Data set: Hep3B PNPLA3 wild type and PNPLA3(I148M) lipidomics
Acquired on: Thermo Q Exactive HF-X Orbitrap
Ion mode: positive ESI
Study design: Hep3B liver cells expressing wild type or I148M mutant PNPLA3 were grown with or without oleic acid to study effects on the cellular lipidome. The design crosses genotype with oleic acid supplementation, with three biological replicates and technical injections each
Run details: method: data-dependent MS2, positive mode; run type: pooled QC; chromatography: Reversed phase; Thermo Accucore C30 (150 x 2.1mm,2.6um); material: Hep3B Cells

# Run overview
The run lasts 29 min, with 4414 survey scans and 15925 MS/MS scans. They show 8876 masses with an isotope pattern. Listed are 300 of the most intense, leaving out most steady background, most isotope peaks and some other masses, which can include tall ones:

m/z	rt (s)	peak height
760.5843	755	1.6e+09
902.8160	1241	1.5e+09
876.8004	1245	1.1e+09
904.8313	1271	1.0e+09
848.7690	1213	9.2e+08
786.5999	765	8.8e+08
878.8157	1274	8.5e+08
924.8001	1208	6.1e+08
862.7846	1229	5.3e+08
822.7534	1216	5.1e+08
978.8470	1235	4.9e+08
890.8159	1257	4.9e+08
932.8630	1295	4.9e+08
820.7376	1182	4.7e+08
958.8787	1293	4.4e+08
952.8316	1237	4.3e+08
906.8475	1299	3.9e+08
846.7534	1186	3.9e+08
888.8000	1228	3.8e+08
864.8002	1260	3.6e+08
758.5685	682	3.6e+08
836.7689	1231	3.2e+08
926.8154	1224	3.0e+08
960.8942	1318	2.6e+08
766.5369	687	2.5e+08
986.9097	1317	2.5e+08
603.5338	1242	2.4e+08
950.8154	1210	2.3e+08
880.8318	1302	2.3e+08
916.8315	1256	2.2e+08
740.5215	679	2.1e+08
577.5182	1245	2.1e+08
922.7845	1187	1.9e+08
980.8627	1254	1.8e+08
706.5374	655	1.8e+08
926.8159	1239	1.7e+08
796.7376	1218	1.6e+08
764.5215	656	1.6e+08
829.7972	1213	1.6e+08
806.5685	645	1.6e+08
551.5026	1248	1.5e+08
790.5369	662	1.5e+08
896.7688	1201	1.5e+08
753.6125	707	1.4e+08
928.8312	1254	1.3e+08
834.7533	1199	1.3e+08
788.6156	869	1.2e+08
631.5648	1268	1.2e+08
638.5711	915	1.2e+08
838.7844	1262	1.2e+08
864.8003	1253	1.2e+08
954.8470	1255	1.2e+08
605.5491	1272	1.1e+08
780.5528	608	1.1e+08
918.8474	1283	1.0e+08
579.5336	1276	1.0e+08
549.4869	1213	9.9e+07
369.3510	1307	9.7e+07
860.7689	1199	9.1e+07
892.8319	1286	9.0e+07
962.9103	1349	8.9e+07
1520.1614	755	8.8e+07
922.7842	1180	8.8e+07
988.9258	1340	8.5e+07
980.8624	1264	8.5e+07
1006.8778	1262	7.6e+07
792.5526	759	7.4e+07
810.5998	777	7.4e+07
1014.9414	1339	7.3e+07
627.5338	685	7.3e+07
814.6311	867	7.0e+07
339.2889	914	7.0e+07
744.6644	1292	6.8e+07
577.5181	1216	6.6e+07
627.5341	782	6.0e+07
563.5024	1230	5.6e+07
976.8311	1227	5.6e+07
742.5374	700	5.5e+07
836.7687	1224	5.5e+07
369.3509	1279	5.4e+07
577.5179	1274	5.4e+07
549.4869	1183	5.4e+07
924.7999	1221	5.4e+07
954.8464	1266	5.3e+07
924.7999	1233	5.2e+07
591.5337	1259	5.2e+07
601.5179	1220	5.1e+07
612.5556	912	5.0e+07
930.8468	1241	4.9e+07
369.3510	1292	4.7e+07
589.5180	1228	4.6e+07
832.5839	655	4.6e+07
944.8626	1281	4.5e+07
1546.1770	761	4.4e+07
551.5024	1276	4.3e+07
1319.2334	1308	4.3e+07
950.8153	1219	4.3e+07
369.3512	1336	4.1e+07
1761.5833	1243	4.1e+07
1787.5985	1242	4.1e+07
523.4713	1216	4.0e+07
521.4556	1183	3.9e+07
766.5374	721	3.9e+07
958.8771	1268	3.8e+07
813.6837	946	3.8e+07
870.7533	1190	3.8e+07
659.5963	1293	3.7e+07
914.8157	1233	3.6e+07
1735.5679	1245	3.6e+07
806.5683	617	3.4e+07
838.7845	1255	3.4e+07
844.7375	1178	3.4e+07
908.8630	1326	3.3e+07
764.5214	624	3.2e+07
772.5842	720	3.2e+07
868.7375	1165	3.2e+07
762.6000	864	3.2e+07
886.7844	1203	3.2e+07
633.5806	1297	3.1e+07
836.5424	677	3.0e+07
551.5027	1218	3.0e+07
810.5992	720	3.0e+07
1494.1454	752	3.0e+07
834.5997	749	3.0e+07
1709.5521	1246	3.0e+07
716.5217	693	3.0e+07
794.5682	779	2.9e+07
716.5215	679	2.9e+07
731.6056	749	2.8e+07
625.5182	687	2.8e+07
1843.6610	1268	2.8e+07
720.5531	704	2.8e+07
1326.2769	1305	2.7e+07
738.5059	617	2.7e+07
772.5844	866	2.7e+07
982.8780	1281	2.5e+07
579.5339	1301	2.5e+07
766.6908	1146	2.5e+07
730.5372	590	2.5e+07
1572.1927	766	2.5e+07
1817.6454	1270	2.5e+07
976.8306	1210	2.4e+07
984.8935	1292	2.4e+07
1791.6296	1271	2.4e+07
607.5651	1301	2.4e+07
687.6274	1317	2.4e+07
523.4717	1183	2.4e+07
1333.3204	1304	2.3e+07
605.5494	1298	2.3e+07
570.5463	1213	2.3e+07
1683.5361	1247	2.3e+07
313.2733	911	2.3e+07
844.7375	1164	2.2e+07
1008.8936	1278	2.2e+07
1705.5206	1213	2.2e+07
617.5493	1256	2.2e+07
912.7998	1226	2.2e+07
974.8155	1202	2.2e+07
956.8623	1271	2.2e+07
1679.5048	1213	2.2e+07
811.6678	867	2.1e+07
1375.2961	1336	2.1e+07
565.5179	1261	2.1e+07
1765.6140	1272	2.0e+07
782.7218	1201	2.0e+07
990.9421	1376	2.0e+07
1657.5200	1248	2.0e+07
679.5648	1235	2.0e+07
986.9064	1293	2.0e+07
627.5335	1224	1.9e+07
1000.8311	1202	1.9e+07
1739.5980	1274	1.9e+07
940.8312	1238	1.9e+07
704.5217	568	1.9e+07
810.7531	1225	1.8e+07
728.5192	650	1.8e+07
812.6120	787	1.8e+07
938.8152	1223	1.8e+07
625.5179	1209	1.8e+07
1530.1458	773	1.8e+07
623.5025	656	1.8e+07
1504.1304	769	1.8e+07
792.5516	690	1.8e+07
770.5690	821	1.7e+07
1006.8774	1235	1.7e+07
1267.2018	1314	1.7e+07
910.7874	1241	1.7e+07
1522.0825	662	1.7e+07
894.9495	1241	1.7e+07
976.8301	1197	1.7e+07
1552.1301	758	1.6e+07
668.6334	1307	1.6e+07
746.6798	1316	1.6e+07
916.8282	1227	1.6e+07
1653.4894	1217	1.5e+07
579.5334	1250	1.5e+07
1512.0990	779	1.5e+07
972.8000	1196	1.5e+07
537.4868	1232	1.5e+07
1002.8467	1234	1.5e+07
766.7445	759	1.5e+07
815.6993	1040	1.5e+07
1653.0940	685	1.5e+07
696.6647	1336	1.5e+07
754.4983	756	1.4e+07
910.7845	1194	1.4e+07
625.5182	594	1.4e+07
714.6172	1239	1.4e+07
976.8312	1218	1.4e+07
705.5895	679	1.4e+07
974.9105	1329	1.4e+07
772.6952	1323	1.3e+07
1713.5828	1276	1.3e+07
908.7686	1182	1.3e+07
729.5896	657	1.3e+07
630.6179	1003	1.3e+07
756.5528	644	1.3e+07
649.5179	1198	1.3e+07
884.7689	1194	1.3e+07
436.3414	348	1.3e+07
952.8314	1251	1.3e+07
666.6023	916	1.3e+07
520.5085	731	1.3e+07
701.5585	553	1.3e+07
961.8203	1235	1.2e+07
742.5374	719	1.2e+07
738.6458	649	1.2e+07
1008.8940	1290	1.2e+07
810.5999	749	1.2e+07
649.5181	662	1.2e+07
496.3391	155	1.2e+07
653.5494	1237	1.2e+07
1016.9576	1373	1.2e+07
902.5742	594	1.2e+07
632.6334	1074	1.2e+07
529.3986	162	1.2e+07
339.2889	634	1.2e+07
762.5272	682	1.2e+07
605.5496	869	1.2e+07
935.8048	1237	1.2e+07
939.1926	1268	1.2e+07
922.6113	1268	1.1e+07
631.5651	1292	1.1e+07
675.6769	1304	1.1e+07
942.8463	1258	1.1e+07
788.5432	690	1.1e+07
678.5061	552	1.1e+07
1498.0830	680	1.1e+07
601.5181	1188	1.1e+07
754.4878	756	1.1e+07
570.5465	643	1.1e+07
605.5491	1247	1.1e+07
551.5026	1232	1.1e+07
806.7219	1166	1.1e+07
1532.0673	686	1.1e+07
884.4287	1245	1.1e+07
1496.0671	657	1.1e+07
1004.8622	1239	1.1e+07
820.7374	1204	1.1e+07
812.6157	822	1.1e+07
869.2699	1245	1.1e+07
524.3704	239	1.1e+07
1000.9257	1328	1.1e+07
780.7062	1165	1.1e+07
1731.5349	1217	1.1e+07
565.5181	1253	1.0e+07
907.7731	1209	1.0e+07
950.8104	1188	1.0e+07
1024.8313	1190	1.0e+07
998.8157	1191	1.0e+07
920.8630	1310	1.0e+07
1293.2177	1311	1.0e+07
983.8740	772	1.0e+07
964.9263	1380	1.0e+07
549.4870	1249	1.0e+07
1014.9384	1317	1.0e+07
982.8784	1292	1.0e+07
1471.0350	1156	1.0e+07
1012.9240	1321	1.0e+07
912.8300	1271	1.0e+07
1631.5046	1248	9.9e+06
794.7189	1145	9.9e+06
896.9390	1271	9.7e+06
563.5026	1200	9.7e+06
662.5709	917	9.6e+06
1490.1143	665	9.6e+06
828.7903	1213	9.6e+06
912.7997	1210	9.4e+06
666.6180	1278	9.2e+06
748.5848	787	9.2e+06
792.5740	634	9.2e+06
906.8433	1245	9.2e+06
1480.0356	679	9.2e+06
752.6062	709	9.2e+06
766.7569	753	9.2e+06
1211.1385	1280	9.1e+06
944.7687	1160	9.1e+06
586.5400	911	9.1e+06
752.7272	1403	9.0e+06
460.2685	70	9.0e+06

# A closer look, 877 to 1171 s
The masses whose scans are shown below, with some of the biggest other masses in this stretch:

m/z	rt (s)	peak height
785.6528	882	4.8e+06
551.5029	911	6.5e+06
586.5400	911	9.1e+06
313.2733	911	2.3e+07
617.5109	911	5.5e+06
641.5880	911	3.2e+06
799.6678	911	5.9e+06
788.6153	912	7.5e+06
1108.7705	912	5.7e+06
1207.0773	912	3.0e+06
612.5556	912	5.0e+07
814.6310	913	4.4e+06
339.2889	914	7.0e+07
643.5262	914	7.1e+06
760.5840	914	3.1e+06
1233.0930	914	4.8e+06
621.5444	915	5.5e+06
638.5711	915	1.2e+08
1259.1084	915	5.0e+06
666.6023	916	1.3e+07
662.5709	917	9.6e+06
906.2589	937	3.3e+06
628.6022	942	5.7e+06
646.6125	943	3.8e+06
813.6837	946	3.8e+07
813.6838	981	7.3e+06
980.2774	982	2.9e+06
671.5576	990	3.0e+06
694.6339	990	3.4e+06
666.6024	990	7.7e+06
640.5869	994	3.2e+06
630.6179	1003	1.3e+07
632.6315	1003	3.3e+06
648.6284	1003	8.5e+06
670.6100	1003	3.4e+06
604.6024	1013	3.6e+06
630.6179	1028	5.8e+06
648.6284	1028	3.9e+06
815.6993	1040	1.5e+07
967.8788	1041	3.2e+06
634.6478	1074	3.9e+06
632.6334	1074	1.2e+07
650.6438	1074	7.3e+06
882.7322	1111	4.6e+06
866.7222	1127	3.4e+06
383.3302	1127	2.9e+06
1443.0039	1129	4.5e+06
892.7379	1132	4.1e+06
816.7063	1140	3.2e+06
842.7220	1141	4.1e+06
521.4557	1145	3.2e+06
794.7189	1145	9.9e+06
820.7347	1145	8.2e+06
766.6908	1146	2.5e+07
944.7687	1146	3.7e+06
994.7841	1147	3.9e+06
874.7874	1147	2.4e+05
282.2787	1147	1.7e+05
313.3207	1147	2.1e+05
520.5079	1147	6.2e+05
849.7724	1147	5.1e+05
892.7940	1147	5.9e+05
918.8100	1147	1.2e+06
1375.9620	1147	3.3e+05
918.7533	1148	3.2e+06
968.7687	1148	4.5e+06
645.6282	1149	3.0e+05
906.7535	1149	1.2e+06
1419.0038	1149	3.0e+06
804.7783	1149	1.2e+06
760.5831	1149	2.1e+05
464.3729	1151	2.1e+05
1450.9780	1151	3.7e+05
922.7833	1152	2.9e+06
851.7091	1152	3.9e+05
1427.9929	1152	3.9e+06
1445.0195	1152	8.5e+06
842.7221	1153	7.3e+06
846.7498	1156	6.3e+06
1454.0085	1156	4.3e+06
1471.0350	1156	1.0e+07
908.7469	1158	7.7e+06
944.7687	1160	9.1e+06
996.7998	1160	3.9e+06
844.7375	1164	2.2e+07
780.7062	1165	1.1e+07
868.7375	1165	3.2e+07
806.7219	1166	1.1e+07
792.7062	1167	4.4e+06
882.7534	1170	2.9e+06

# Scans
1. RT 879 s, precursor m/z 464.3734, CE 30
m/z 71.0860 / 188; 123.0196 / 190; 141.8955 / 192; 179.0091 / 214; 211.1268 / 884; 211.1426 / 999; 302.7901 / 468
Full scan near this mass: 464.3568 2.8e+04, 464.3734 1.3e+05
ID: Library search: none. No confident formula.

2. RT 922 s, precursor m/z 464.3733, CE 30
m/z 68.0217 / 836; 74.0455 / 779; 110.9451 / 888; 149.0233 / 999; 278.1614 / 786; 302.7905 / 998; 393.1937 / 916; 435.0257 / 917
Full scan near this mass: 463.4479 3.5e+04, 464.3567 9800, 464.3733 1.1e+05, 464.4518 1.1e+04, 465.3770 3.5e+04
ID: Ion formula probably C28H50NO4+. Some main peaks are unassigned, so the spectrum may be mixed.

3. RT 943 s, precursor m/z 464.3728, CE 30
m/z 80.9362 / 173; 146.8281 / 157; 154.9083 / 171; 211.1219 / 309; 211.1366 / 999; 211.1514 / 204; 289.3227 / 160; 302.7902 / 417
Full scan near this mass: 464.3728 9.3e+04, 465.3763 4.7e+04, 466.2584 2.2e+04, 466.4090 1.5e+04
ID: Ion formula probably C28H50NO4+.

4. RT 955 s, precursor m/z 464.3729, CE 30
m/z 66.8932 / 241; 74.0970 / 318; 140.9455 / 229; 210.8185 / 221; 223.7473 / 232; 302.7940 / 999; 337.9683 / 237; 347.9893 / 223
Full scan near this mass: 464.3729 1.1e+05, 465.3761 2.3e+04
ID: Ion formula probably C28H50NO4+. Some main peaks are unassigned, so the spectrum may be mixed.

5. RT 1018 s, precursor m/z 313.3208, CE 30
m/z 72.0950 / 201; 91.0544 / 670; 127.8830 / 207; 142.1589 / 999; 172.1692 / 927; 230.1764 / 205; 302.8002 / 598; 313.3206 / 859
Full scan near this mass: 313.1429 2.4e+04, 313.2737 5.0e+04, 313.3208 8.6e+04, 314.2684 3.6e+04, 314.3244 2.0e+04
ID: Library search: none. No confident formula.

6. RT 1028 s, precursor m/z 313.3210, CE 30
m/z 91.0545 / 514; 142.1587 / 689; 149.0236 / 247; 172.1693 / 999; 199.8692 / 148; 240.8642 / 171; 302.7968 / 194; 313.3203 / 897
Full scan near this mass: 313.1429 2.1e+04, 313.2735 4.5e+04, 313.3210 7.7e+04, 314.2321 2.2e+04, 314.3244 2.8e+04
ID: Ion formula probably C19H41N2O+. Confidence 0.62.
Annotated peaks: 313.3203: C19H41N2O+ precursor | 172.1693: C10H22NO+ | 142.1587: C9H20N+ | 91.0545: C7H7+

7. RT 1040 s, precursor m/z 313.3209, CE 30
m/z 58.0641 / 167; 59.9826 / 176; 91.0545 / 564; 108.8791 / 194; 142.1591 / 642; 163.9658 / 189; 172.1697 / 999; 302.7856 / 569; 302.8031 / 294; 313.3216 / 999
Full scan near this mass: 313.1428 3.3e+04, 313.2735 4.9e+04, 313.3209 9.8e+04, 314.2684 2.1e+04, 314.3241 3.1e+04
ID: Ion C19H41N2O+, likely [M+H]+ of C19H40N2O; structure open. Confidence 0.83. Likely class: Carboxylic acids and derivatives. A better scan would help confirm this.
Annotated peaks: 313.3216: C19H41N2O+ precursor | 172.1697: C10H22NO+ | 142.1591: C9H20N+ | 91.0545: C7H7+

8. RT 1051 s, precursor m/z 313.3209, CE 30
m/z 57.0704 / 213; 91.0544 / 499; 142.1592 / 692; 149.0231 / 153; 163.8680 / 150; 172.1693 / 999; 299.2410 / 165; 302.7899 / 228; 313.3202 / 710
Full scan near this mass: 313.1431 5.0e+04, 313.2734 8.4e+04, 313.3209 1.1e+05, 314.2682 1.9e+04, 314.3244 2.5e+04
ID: Ion C19H41N2O+, likely [M+H]+ of C19H40N2O; structure open. Confidence 0.85. Likely class: Carboxylic acids and derivatives. The spectrum may be mixed.
Annotated peaks: 313.3202: C19H41N2O+ precursor | 172.1693: C10H22NO+ | 142.1592: C9H20N+ | 91.0544: C7H7+ | 57.0704: C4H9+

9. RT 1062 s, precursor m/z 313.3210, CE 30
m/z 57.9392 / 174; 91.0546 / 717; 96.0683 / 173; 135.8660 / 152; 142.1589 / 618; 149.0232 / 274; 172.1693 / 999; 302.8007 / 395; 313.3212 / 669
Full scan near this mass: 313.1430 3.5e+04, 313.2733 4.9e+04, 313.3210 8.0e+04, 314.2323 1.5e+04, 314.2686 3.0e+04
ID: Ion C19H41N2O+, likely [M+H]+ of C19H40N2O; structure open. Confidence 0.85. Likely class: Carboxylic acids and derivatives. The spectrum may be mixed.
Annotated peaks: 313.3212: C19H41N2O+ precursor | 172.1693: C10H22NO+ | 142.1589: C9H20N+ | 91.0546: C7H7+

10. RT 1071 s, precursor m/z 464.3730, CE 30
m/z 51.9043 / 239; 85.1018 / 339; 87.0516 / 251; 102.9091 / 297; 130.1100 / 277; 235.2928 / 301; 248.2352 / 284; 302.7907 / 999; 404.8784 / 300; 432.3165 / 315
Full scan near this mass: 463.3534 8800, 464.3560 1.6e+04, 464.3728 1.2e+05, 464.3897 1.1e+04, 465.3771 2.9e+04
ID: Ion formula probably C28H50NO4+. Some main peaks are unassigned, so the spectrum may be mixed.

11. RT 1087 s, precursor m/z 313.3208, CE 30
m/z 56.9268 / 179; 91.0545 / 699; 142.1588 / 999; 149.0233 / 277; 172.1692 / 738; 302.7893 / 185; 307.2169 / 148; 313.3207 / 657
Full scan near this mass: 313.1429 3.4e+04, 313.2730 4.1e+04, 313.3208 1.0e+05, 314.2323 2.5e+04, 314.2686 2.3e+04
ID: Ion C19H41N2O+, likely [M+H]+ of C19H40N2O; structure open. Confidence 0.86. Likely class: Carboxylic acids and derivatives.
Annotated peaks: 313.3207: C19H41N2O+ precursor | 172.1692: C10H22NO+ | 142.1588: C9H20N+ | 91.0545: C7H7+

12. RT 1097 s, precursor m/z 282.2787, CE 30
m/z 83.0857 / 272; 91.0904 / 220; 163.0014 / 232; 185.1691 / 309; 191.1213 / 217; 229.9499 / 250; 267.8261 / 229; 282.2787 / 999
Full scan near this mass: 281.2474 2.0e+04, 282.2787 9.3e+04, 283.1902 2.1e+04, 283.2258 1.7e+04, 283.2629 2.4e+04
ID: Ion formula probably C18H36NO+.

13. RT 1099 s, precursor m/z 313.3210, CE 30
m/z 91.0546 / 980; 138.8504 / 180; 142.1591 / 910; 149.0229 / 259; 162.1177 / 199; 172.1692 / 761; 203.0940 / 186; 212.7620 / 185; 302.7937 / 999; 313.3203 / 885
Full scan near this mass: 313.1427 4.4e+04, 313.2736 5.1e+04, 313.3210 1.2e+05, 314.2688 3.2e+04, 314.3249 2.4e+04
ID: Ion formula probably C19H41N2O+. A better scan would help confirm this.

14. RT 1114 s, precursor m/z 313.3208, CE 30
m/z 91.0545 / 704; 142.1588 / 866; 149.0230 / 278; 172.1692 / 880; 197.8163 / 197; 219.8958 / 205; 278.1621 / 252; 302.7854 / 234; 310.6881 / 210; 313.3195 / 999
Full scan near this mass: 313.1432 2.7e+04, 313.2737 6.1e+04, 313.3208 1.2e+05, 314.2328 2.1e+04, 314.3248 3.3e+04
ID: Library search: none. No confident formula.

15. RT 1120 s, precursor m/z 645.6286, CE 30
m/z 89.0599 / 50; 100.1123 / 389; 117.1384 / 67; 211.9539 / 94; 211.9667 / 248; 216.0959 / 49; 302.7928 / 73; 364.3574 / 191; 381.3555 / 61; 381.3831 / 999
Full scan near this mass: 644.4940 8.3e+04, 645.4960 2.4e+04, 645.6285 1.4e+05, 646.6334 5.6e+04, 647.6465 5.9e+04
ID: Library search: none. No confident formula.

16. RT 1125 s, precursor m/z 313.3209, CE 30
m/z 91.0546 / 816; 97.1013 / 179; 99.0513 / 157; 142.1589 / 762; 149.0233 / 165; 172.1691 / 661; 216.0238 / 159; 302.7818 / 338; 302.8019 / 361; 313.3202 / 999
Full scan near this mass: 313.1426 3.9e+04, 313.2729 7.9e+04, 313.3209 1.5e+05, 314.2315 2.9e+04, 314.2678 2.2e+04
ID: Ion C19H41N2O+, likely [M+H]+ of C19H40N2O; structure open. Confidence 0.81.
Annotated peaks: 313.3202: C19H41N2O+ precursor | 172.1691: C10H22NO+ | 142.1589: C9H20N+ | 97.1013: C7H13+ | 91.0546: C7H7+

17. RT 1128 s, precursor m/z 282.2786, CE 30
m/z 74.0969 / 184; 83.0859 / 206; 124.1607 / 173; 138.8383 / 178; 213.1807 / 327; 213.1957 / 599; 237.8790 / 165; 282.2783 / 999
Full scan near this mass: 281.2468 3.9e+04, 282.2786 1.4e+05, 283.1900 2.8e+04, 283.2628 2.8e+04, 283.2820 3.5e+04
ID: Ion formula probably C18H36NO+. May be an in-source fragment.

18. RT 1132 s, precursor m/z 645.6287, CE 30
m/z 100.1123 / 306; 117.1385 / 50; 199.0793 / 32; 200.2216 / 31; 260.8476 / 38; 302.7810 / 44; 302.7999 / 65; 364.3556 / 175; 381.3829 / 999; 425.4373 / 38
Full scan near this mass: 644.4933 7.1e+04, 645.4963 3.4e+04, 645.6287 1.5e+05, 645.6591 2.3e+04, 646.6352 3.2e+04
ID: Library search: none. No confident formula.

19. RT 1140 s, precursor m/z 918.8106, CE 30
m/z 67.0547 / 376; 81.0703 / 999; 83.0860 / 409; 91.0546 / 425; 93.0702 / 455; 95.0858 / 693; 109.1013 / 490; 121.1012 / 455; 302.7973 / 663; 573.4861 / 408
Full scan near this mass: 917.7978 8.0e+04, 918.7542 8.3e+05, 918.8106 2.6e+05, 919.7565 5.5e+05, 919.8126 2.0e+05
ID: Ion formula probably C57H108NO7+. The spectrum may be mixed.
Annotated peaks: 121.1012: C9H13+ | 109.1013: C8H13+ | 95.0858: C7H11+ | 93.0702: C7H9+ | 91.0546: C7H7+ | 83.0860: C6H11+ | 81.0703: C6H9+ | 67.0547: C5H7+

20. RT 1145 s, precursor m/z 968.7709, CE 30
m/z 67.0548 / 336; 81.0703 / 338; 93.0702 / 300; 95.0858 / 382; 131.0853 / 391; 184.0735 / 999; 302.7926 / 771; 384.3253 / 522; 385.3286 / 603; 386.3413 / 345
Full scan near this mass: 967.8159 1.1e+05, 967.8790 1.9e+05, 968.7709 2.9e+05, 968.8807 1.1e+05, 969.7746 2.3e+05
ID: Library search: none. No confident formula.

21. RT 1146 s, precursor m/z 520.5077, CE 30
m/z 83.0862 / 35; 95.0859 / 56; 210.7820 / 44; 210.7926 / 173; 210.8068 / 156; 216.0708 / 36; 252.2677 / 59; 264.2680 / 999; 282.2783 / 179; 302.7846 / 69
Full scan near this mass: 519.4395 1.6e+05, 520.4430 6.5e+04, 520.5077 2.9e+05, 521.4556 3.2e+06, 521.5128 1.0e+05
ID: Formula only (level 4): ion C34H66NO2+; adduct uncertain.
Annotated peaks: 95.0859: C7H11+

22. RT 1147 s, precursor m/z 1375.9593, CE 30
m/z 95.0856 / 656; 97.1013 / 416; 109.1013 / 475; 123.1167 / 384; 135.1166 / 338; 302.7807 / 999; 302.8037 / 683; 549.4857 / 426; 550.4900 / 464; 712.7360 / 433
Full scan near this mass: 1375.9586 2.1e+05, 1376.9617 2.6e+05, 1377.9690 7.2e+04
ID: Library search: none. No confident formula.

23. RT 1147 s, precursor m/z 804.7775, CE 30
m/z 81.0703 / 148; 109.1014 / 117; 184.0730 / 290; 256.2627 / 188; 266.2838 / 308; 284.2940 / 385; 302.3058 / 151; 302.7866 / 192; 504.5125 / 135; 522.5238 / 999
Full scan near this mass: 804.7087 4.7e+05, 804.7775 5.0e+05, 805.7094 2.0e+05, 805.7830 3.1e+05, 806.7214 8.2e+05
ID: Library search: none. No confident formula.

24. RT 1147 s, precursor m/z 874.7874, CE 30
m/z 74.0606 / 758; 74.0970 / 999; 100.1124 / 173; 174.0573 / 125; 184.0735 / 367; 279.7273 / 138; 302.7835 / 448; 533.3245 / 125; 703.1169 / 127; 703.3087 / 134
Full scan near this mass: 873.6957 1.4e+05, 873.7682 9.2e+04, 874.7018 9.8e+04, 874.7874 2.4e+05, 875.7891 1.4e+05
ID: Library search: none. No confident formula.

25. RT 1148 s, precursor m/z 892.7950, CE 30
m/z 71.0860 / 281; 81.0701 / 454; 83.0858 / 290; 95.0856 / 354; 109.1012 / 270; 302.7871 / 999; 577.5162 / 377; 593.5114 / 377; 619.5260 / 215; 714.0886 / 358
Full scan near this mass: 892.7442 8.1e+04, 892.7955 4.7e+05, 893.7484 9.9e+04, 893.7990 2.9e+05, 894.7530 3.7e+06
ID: Ion formula probably C55H106NO7+. The call may need more than this one scan.

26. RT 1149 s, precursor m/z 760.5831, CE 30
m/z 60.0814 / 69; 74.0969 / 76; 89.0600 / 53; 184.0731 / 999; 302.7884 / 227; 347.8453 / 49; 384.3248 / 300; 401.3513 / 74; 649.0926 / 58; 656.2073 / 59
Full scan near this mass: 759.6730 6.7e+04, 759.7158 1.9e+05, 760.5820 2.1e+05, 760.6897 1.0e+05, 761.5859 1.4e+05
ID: Level 3: PC 34:1 | C42H82NO8P | [M+H]+.
Annotated peaks: 184.0731: C5H15NO4P+ | 74.0969: C4H12N+ | 60.0814: C3H10N+

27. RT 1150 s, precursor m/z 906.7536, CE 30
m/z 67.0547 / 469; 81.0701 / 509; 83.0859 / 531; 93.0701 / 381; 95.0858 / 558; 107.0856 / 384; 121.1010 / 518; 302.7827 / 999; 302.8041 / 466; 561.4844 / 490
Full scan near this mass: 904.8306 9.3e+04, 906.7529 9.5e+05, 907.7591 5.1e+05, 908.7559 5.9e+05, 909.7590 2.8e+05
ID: Ion formula probably C58H100NO6+. Confidence 0.88. Likely class: Glycerolipids.
Annotated peaks: 121.1010: C9H13+ | 107.0856: C8H11+ | 95.0858: C7H11+ | 93.0701: C7H9+ | 83.0859: C6H11+ | 81.0701: C6H9+ | 67.0547: C5H7+

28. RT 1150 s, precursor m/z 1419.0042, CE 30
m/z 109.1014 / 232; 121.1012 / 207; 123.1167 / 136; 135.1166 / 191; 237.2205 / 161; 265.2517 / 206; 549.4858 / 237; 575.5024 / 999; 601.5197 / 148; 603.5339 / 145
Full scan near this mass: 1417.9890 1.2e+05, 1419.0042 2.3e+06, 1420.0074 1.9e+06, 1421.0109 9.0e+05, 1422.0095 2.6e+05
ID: Composition C77H146NO17P2+; not identified further. Some main peaks are unassigned, so the spectrum may be mixed.

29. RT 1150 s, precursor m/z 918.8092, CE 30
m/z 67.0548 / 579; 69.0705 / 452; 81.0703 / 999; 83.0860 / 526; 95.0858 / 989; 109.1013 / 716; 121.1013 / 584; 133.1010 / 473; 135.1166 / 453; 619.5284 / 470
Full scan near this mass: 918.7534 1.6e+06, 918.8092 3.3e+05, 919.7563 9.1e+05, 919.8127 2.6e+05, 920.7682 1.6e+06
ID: Ion C57H108NO7+, likely [M+NH4]+ of C57H104O7; structure open. Confidence 0.78. The spectrum may be mixed.
Annotated peaks: 135.1166: C10H15+ | 133.1010: C10H13+ | 121.1013: C9H13+ | 109.1013: C8H13+ | 95.0858: C7H11+ | 83.0860: C6H11+ | 81.0703: C6H9+ | 69.0705: C5H9+ | 67.0548: C5H7+

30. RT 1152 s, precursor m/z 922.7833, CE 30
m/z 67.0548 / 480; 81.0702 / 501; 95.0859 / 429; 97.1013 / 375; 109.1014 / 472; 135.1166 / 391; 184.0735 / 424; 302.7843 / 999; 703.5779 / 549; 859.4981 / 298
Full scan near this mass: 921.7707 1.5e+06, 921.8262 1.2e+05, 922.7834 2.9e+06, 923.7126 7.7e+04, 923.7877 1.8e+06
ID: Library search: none. No confident formula.

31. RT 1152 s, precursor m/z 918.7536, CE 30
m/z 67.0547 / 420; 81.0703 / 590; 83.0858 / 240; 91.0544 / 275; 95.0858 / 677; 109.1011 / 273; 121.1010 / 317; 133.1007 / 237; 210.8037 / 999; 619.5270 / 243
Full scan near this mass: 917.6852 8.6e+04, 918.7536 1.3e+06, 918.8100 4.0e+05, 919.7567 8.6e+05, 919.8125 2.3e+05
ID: Ion formula probably C59H100NO6+. Confidence 0.85. Likely class: Glycerolipids.
Annotated peaks: 133.1007: C10H13+ | 121.1010: C9H13+ | 109.1011: C8H13+ | 95.0858: C7H11+ | 91.0544: C7H7+ | 83.0858: C6H11+ | 81.0703: C6H9+ | 67.0547: C5H7+

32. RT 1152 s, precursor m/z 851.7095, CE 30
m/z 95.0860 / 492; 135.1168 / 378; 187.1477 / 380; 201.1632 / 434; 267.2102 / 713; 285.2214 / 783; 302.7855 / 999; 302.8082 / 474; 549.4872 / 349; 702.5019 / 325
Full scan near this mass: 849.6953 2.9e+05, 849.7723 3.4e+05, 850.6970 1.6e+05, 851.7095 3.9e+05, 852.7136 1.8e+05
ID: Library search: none. No confident formula.

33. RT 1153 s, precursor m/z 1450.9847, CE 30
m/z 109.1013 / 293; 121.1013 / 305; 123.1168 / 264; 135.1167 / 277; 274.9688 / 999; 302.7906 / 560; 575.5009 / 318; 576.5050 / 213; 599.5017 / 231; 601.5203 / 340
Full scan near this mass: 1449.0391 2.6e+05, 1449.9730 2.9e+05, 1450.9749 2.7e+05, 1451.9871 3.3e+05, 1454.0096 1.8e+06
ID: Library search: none. No confident formula.

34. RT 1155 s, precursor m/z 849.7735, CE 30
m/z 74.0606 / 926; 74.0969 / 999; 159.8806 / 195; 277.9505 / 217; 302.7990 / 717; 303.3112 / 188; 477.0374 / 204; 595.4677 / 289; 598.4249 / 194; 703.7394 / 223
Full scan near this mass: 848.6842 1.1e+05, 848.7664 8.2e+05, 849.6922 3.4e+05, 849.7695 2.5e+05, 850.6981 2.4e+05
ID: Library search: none. No confident formula. The spectrum may be mixed.

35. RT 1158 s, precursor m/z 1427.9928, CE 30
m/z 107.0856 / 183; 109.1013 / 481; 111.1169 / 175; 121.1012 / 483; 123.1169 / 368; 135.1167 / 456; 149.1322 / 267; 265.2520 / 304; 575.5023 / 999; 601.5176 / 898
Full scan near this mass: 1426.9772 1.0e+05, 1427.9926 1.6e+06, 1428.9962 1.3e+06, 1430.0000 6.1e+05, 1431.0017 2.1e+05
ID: Composition C79H145O17P2+; not identified further. Confidence 0.96. Likely class: Glycerophospholipids.
Annotated peaks: 149.1322: C11H17+ | 135.1167: C10H15+ | 123.1169: C9H15+ | 121.1012: C9H13+ | 111.1169: C8H15+ | 109.1013: C8H13+ | 107.0856: C8H11+

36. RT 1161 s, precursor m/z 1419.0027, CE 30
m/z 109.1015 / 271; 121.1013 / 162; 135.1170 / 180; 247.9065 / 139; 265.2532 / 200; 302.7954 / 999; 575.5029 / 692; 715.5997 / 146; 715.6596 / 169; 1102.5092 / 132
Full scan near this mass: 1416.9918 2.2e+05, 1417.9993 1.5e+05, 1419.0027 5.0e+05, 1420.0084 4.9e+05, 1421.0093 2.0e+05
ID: Composition C77H146NO17P2+; not identified further. A better scan would help confirm this. Some main peaks are unassigned, so the spectrum may be mixed.

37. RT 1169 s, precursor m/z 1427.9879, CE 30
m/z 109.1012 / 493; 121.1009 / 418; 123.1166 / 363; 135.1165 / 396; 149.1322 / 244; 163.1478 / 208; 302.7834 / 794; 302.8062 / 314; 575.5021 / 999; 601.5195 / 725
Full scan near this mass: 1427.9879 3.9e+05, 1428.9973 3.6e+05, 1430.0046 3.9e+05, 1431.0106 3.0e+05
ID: Ion formula probably C79H145O17P2+. A better scan would help confirm this. Some main peaks are unassigned, so the spectrum may be mixed.

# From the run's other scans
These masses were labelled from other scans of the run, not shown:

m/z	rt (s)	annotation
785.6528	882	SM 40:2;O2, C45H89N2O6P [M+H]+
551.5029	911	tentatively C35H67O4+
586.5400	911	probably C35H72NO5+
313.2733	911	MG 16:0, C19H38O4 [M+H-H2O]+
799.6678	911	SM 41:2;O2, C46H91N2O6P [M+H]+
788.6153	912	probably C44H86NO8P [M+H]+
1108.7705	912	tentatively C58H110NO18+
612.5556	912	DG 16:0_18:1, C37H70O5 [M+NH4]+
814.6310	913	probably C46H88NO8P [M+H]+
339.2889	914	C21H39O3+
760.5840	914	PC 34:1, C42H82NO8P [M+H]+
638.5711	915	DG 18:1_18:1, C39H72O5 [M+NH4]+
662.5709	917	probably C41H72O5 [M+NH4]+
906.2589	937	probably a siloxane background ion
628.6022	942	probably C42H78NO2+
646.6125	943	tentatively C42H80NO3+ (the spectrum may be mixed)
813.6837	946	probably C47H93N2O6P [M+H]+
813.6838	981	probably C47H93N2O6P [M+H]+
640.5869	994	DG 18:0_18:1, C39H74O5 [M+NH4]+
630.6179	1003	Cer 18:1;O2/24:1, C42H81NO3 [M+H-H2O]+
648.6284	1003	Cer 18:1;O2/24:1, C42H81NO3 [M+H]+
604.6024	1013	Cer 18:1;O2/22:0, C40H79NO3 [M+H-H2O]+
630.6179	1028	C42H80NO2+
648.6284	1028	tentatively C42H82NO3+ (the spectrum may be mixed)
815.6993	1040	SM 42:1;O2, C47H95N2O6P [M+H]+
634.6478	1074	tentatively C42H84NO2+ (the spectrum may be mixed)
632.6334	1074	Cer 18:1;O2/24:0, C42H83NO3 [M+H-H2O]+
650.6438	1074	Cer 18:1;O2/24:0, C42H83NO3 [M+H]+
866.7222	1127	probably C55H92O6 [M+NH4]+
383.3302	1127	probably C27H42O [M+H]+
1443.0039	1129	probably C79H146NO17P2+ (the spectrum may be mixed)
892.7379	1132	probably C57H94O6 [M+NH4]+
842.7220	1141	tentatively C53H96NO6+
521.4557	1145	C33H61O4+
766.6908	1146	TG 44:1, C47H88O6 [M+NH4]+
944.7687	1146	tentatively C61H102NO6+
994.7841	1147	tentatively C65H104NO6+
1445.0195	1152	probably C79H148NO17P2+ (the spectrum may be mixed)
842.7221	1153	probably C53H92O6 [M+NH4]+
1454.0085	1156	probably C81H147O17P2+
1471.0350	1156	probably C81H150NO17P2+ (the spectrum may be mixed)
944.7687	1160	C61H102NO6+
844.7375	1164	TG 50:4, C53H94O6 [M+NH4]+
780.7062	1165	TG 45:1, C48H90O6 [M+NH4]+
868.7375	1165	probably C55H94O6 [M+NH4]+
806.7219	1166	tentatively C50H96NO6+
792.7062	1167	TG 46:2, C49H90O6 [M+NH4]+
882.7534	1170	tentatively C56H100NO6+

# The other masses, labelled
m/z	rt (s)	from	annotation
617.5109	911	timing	probably [M+Na]+ of the molecule that gives 612.5556 (DG 16:0_18:1)
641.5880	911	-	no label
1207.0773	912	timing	probably [2M+NH4]+ of the molecule that gives 612.5556 (DG 16:0_18:1)
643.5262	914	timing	probably [M+Na]+ of the molecule that gives 638.5711 (DG 18:1_18:1)
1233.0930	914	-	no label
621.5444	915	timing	probably [M+H]+ of the molecule that gives 638.5711 (DG 18:1_18:1)
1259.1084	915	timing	probably [2M+NH4]+ of the molecule that gives 638.5711 (DG 18:1_18:1)
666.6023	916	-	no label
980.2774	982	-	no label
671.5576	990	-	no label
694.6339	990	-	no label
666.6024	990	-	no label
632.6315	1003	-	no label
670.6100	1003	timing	probably [M+Na]+ of the molecule that gives 648.6284 (Cer 18:1;O2/24:1)
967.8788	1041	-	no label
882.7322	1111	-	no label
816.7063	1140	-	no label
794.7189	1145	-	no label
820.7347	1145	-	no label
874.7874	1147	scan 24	no label
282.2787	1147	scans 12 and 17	tentatively C18H36NO+
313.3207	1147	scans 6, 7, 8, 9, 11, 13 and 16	probably C19H40N2O [M+H]+
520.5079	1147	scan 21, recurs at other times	C34H66NO2+ (perhaps background, or a peak's tail)
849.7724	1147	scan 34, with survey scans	probably an isotope peak of 846.7498
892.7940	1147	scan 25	tentatively C55H106NO7+
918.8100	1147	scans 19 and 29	probably C57H104O7 [M+NH4]+ (the spectrum may be mixed)
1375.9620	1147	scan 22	no label
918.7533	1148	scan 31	tentatively C59H100NO6+
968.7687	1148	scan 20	no label
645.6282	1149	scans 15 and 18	no label
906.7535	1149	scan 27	tentatively C58H100NO6+
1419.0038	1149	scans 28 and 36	probably C77H146NO17P2+ (the spectrum may be mixed)
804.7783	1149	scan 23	no label
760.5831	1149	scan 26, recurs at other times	PC 34:1, C42H82NO8P [M+H]+ (perhaps background, or a peak's tail)
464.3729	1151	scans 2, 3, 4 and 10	tentatively C28H50NO4+ (the spectrum may be mixed)
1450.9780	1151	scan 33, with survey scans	probably an isotope peak of 1449.9711
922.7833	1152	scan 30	no label
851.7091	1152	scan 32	no label
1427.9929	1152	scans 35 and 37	C79H145O17P2+
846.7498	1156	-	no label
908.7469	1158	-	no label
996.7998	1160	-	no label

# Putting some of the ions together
- At 912 s, 3 masses probably come from one molecule, DG 16:0_18:1 (C37H70O5): 612.5556 [M+NH4]+, 617.5109 [M+Na]+ and 1207.0773 [2M+NH4]+.
- At 915 s, 4 masses probably come from one molecule, DG 18:1_18:1 (C39H72O5): 638.5711 [M+NH4]+, 621.5444 [M+H]+, 643.5262 [M+Na]+ and 1259.1084 [2M+NH4]+.
- At 1003 s, 2 masses probably come from one molecule, Cer 18:1;O2/24:1 (C42H81NO3): 648.6284 [M+H]+ and 670.6100 [M+Na]+.